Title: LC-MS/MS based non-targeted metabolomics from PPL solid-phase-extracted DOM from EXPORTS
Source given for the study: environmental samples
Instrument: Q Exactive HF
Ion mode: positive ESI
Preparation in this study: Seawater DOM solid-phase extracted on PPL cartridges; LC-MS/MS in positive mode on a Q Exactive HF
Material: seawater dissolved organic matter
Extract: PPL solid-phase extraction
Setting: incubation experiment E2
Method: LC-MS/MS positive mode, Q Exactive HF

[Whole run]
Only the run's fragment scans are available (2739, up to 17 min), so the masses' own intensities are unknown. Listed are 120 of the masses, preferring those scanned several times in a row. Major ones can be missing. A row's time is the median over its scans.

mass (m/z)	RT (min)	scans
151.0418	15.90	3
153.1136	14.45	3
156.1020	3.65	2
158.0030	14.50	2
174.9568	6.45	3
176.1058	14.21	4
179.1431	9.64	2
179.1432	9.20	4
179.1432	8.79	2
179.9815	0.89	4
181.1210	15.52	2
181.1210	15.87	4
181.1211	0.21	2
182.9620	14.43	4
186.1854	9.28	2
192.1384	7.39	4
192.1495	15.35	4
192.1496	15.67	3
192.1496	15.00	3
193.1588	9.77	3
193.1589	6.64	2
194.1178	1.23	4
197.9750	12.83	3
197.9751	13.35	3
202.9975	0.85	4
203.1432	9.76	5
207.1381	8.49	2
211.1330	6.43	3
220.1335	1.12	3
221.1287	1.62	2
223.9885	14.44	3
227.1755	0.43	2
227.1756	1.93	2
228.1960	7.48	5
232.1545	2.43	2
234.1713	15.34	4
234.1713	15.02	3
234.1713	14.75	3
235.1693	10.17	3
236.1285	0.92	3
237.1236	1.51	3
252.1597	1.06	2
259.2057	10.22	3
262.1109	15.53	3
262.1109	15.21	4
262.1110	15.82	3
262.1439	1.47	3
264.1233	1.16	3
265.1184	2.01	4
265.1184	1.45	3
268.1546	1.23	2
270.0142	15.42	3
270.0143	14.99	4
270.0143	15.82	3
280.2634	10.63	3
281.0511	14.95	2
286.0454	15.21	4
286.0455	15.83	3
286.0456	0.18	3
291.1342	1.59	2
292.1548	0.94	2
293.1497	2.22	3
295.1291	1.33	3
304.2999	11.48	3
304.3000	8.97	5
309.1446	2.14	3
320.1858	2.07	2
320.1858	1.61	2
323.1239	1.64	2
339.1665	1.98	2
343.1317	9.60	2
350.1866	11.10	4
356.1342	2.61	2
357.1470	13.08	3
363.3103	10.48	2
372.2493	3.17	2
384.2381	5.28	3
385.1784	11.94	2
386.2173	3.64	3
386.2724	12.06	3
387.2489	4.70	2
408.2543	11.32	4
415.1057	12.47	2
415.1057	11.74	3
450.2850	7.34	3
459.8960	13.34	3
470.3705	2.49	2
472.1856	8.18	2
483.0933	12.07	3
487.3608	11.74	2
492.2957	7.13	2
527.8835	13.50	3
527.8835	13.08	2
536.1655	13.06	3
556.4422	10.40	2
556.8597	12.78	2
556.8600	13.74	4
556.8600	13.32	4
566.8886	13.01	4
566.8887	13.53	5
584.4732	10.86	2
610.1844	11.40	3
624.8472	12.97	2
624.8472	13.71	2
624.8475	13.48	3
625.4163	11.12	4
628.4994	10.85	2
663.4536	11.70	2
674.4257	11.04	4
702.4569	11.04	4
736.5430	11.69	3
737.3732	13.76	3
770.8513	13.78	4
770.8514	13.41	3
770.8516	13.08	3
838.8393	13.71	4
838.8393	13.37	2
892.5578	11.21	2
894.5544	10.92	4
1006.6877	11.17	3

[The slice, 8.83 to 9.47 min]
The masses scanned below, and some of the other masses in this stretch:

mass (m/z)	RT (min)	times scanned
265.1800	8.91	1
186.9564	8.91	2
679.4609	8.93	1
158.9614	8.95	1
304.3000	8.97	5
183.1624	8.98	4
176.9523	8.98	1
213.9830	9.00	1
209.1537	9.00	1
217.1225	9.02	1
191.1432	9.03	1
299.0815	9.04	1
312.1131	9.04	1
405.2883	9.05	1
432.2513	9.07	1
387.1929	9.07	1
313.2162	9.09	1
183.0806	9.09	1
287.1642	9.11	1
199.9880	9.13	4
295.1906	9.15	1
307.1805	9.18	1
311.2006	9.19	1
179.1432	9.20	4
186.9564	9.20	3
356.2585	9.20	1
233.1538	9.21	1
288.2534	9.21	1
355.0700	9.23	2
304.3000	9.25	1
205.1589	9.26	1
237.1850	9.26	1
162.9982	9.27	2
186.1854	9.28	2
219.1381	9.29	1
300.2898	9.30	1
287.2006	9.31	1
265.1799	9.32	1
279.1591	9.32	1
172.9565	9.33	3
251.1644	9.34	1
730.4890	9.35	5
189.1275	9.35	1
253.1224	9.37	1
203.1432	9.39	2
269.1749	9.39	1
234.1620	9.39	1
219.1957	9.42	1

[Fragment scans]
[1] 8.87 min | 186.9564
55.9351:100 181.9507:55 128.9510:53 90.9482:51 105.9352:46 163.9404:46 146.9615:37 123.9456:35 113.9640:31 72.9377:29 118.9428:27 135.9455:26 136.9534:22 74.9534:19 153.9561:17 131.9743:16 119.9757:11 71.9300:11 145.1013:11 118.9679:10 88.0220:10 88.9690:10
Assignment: Likely inorganic or metal-containing ion. Confidence 0.80.

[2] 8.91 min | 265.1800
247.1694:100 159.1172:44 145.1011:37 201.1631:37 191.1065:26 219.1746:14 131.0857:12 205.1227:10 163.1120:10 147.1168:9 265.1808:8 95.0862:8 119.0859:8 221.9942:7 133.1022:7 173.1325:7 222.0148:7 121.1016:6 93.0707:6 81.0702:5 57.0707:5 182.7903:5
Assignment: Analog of Haageanolide (C=C1C(=O)OC2C=C(C)CCC=C(C)C(O)CC12); mass difference +16.0313, +CH4. That gives C16H24O3 ([M+H]+). The link is tentative.
Assigned peaks: 265.1808 = C16H25O3+ precursor; 247.1694 = C16H23O2+ (H2O lost); 219.1746 = C15H23O+ (CH2O2 lost); 191.1065 = C12H15O2+ (C4H10O lost); 173.1325 = C13H17+ (C3H8O3 lost); 163.1120 = C11H15O+; 159.1172 = C12H15+; 147.1168 = C11H15+; 145.1011 = C11H13+; 133.1022 = C10H13+; 131.0857 = C10H11+; 121.1016 = C9H13+; 119.0859 = C9H11+; 95.0862 = C7H11+; 93.0707 = C7H9+; 81.0702 = C6H9+

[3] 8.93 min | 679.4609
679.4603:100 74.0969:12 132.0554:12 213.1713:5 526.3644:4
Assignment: The ion is C33H68NaO12+. Another ion of the same compound would help confirm this.

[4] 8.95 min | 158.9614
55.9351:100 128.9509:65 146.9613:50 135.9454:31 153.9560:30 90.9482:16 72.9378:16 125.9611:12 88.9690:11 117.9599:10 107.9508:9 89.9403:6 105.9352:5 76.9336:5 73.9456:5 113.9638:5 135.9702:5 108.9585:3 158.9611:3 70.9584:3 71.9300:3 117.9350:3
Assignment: Likely salt cluster ion. Confidence 0.80.

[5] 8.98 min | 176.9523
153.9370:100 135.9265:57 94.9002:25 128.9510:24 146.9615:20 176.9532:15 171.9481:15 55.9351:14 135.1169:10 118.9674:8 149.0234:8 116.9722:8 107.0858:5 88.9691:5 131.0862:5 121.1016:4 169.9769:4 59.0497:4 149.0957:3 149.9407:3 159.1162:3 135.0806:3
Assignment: Likely inorganic or metal-containing ion. Confidence 0.80.

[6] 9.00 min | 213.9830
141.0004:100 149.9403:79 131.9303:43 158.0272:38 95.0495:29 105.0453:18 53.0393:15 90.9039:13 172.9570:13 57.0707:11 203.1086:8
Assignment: Not annotated.

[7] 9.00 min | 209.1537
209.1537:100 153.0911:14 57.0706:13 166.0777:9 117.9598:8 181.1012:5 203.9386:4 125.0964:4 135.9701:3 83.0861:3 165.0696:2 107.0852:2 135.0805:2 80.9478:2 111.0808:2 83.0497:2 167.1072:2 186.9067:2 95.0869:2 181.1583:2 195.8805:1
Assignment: The ion is C13H21O2+. A better scan would help confirm this. Confidence 0.98.
Assigned peaks: 209.1537 = C13H21O2+ precursor; 181.1583 = C12H21O+ (CO lost); 167.1072 = C10H15O2+ (C3H6 lost); 153.0911 = C9H13O2+ (C4H8 lost); 135.0805 = C9H11O+ (C4H10O lost); 125.0964 = C8H13O+ (C5H8O lost); 111.0808 = C7H11O+ (C6H10O lost); 107.0852 = C8H11+; 83.0861 = C6H11+; 83.0497 = C5H7O+; 57.0706 = C4H9+

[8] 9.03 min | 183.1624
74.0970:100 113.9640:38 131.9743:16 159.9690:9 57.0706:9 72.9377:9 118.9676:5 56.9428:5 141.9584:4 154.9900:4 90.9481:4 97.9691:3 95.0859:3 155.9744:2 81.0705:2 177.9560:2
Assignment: By mass alone: 74.0970 C4H12N+.

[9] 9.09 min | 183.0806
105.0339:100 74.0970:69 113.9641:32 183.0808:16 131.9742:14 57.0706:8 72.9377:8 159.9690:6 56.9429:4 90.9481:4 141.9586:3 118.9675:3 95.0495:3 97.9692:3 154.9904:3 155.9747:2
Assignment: Best structure, with high confidence: Benzophenone, O=C(c1ccccc1)c1ccccc1 (C13H10O, [M+H]+).

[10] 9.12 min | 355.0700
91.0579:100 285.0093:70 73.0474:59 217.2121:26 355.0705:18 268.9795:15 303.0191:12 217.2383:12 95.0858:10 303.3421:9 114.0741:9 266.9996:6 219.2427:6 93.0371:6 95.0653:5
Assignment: Likely siloxane background ion. Confidence 0.95.

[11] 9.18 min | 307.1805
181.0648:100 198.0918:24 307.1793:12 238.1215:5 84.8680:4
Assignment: The ion is C20H23N2O+. Confidence 0.98.
Assigned peaks: 307.1793 = C20H23N2O+ precursor; 198.0918 = C13H12NO+; 181.0648 = C13H9O+

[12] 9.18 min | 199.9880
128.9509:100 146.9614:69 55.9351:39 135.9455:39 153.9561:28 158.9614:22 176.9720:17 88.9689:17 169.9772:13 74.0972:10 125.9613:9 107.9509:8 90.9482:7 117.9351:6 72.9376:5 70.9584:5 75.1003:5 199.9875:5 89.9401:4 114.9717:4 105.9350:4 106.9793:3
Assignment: Likely inorganic or metal-containing ion. Confidence 0.80.

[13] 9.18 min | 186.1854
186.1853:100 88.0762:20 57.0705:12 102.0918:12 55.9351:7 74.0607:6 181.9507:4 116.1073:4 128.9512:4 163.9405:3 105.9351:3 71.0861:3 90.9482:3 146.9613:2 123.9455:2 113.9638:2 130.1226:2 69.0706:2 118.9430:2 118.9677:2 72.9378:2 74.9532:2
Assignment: Likely formula C11H23NO ([M+H]+, ion C11H24NO+). A better scan would help confirm this. Confidence 0.90.
Possible structures for C11H23NO [M+H]+ (probability): undecanamide, CCCCCCCCCCC(N)=O, p=29%; other, p=71%
Assigned peaks: 186.1853 = C11H24NO+ precursor; 130.1226 = C7H16NO+ (C4H8 lost); 116.1073 = C6H14NO+ (C5H10 lost); 102.0918 = C5H12NO+ (C6H12 lost); 88.0762 = C4H10NO+ (C7H14 lost); 74.0607 = C3H8NO+; 71.0861 = C5H11+; 69.0706 = C5H9+; 57.0705 = C4H9+

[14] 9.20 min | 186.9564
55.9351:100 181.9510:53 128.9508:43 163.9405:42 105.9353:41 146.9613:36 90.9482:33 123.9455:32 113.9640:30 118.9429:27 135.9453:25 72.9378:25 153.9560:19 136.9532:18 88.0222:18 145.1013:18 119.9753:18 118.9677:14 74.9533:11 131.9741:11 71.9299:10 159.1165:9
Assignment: Likely inorganic or metal-containing ion. Confidence 0.80.

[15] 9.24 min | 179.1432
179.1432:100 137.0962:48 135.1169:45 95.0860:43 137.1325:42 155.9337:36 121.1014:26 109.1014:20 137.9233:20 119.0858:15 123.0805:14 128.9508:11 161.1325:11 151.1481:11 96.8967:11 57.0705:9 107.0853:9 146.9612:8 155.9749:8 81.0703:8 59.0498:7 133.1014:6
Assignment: Likely formula C12H18O ([M+H]+, ion C12H19O+). Confidence 0.74.
Assigned peaks: 179.1432 = C12H19O+ precursor; 161.1325 = C12H17+ (H2O lost); 151.1481 = C11H19+ (CO lost); 137.1325 = C10H17+ (C2H2O lost); 137.0962 = C9H13O+ (C3H6 lost); 135.1169 = C10H15+ (C2H4O lost); 133.1014 = C10H13+ (C2H6O lost); 123.0805 = C8H11O+ (C4H8 lost); 121.1014 = C9H13+ (C3H6O lost); 119.0858 = C9H11+ (C3H8O lost); 109.1014 = C8H13+ (C4H6O lost); 107.0853 = C8H11+ (C4H8O lost); 95.0860 = C7H11+ (C5H8O lost); 81.0703 = C6H9+ (C6H10O lost); 59.0498 = C3H7O+; 57.0705 = C4H9+

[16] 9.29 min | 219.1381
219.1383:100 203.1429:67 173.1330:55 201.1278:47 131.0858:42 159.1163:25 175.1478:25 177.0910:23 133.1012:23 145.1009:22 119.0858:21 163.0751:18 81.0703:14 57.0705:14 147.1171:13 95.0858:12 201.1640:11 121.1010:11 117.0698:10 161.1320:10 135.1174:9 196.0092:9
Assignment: The ion is C14H19O2+. Confidence 0.99.
Assigned peaks: 219.1383 = C14H19O2+ precursor; 201.1278 = C14H17O+ (H2O lost); 177.0910 = C11H13O2+ (C3H6 lost); 175.1478 = C13H19+ (CO2 lost); 173.1330 = C13H17+ (CH2O2 lost); 163.0751 = C10H11O2+ (C4H8 lost); 161.1320 = C12H17+ (C2H2O2 lost); 147.1171 = C11H15+ (C3H4O2 lost); 145.1009 = C11H13+ (C3H6O2 lost); 135.1174 = C10H15+ (C4H4O2 lost); 133.1012 = C10H13+ (C4H6O2 lost); 131.0858 = C10H11+ (C4H8O2 lost); 121.1010 = C9H13+ (C5H6O2 lost); 119.0858 = C9H11+; 117.0698 = C9H9+; 95.0858 = C7H11+; 81.0703 = C6H9+; 57.0705 = C4H9+

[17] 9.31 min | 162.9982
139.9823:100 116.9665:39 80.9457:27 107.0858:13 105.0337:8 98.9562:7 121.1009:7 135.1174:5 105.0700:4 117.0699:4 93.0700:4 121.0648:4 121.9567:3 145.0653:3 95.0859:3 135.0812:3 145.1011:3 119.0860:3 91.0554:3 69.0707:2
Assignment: Likely inorganic or metal-containing ion. A better scan would help confirm this. Confidence 0.78.

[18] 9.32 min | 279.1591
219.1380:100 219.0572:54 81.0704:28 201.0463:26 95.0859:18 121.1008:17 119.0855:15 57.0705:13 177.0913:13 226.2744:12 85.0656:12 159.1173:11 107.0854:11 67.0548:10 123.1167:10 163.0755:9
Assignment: Likely formula C16H22O4 ([M+H]+, ion C16H23O4+). Confidence 0.78.
Possible structures for C16H22O4 [M+H]+ (probability): Norbotrydialone acetate, CC(=O)OC1CC(C)C2=C3C1C(C)(C)CC3(C)OC2=O, p=10%; COC(=O)C1(C)CCCC2(C)C3=C(CCC12)COC3=O, p=3%; other, p=87%
Assigned peaks: 219.1380 = C14H19O2+ (C2H4O2 lost); 177.0913 = C11H13O2+; 163.0755 = C10H11O2+; 159.1173 = C12H15+; 123.1167 = C9H15+; 121.1008 = C9H13+; 119.0855 = C9H11+; 107.0854 = C8H11+; 95.0859 = C7H11+; 85.0656 = C5H9O+; 81.0704 = C6H9+; 67.0548 = C5H7+; 57.0705 = C4H9+

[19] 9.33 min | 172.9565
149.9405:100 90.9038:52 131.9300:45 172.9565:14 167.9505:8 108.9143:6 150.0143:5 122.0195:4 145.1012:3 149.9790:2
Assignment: Likely inorganic or metal-containing ion. Confidence 0.80.

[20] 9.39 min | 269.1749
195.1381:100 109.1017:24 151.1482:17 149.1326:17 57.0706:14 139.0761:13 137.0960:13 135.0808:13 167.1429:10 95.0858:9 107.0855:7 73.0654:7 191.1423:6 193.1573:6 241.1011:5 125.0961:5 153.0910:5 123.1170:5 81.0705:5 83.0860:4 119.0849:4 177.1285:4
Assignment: Likely formula C15H24O4 ([M+H]+, ion C15H25O4+). Confidence 0.90.
Assigned peaks: 195.1381 = C12H19O2+ (C3H6O2 lost); 177.1285 = C12H17O+ (C3H8O3 lost); 167.1429 = C11H19O+; 153.0910 = C9H13O2+; 151.1482 = C11H19+; 149.1326 = C11H17+; 139.0761 = C8H11O2+; 137.0960 = C9H13O+; 135.0808 = C9H11O+; 125.0961 = C8H13O+; 123.1170 = C9H15+; 119.0849 = C9H11+; 109.1017 = C8H13+; 107.0855 = C8H11+; 95.0858 = C7H11+; 83.0860 = C6H11+; 81.0705 = C6H9+; 73.0654 = C4H9O+; 57.0706 = C4H9+

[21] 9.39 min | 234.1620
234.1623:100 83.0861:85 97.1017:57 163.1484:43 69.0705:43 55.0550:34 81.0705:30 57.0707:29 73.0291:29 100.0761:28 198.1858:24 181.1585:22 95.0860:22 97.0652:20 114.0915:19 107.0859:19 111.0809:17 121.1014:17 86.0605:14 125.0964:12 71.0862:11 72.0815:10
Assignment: Ion formula probably C12H25ClNO+. Confidence 0.54.
Possible structures for C12H24ClNO [M+H]+ (probability): 12-chlorododecanamide, NC(=O)CCCCCCCCCCCCl, p=37%; other, p=63%
Assigned peaks: 234.1623 = C12H25ClNO+ precursor; 198.1858 = C12H24NO+ (HCl lost); 125.0964 = C8H13O+; 121.1014 = C9H13+; 114.0915 = C6H12NO+; 111.0809 = C7H11O+; 107.0859 = C8H11+; 100.0761 = C5H10NO+; 97.1017 = C7H13+; 97.0652 = C6H9O+; 95.0860 = C7H11+; 86.0605 = C4H8NO+; 83.0861 = C6H11+; 81.0705 = C6H9+; 72.0815 = C4H10N+; 71.0862 = C5H11+; 69.0705 = C5H9+; 57.0707 = C4H9+; 55.0550 = C4H7+

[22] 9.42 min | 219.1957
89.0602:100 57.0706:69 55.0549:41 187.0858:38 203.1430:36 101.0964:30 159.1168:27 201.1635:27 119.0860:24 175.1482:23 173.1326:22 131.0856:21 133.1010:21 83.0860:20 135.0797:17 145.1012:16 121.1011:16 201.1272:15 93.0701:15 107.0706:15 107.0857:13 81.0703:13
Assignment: The ion is C12H27O3+. A better scan would help confirm this. Confidence 0.91.
Possible structures for C12H26O3 [M+H]+ (probability): 1-[2-(2-butoxyethoxy)ethoxy]butane, CCCCOCCOCCOCCCC, p=10%; other, p=90%
Assigned peaks: 121.1011 = C9H13+; 107.0857 = C8H11+; 107.0706 = C4H11O3+; 101.0964 = C6H13O+; 93.0701 = C7H9+; 83.0860 = C6H11+; 81.0703 = C6H9+; 57.0706 = C4H9+; 55.0549 = C4H7+

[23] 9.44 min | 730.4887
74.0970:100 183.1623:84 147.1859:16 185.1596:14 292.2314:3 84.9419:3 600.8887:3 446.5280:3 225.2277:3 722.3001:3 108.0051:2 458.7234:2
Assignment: By mass alone: 74.0970 C4H12N+. Tentative formulas, best first: C42H68NO9+, score 0.38.

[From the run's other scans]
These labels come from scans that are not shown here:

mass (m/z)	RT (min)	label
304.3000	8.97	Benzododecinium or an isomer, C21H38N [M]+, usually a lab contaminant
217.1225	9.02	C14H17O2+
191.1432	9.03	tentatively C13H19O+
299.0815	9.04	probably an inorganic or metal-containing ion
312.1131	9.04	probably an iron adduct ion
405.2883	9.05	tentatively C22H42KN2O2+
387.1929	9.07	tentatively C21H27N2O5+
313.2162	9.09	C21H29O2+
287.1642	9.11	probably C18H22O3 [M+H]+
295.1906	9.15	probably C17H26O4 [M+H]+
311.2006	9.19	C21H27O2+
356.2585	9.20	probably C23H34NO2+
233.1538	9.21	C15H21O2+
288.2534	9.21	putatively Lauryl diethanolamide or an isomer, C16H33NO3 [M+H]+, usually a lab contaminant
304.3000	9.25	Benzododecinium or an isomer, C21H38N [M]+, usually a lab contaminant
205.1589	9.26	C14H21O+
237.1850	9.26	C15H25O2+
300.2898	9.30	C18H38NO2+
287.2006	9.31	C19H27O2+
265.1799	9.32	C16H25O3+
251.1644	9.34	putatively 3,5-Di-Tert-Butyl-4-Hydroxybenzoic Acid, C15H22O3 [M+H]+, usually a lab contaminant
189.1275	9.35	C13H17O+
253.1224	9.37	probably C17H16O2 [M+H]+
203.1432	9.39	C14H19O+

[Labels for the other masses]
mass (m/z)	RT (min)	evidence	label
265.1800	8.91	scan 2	probably C16H24O3 [M+H]+
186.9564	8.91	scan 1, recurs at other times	probably an inorganic or metal-containing ion (perhaps background, or a peak's tail)
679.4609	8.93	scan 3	probably C33H68NaO12+
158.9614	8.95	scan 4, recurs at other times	probably a salt cluster ion (perhaps background, or a peak's tail)
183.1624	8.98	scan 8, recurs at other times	not assigned (perhaps background, or a peak's tail)
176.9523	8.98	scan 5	probably an inorganic or metal-containing ion
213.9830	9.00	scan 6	not assigned
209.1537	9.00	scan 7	probably C13H21O2+
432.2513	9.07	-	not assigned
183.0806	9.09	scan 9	likely Benzophenone, C13H10O [M+H]+, usually a lab contaminant
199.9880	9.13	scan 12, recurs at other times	probably an inorganic or metal-containing ion (perhaps background, or a peak's tail)
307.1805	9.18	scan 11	C20H23N2O+
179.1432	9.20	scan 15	probably C12H18O [M+H]+
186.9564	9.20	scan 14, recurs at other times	probably an inorganic or metal-containing ion (perhaps background, or a peak's tail)
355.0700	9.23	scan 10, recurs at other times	probably a siloxane background ion (perhaps background, or a peak's tail)
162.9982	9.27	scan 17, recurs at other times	probably an inorganic or metal-containing ion (perhaps background, or a peak's tail)
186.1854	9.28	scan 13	probably C11H23NO [M+H]+
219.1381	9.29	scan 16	C14H19O2+
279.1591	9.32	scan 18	probably C16H22O4 [M+H]+
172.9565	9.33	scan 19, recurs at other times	probably an inorganic or metal-containing ion (perhaps background, or a peak's tail)
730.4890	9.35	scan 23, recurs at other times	not assigned (perhaps background, or a peak's tail)
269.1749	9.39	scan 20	probably C15H24O4 [M+H]+
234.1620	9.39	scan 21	tentatively C12H25ClNO+
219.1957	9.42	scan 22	probably C12H27O3+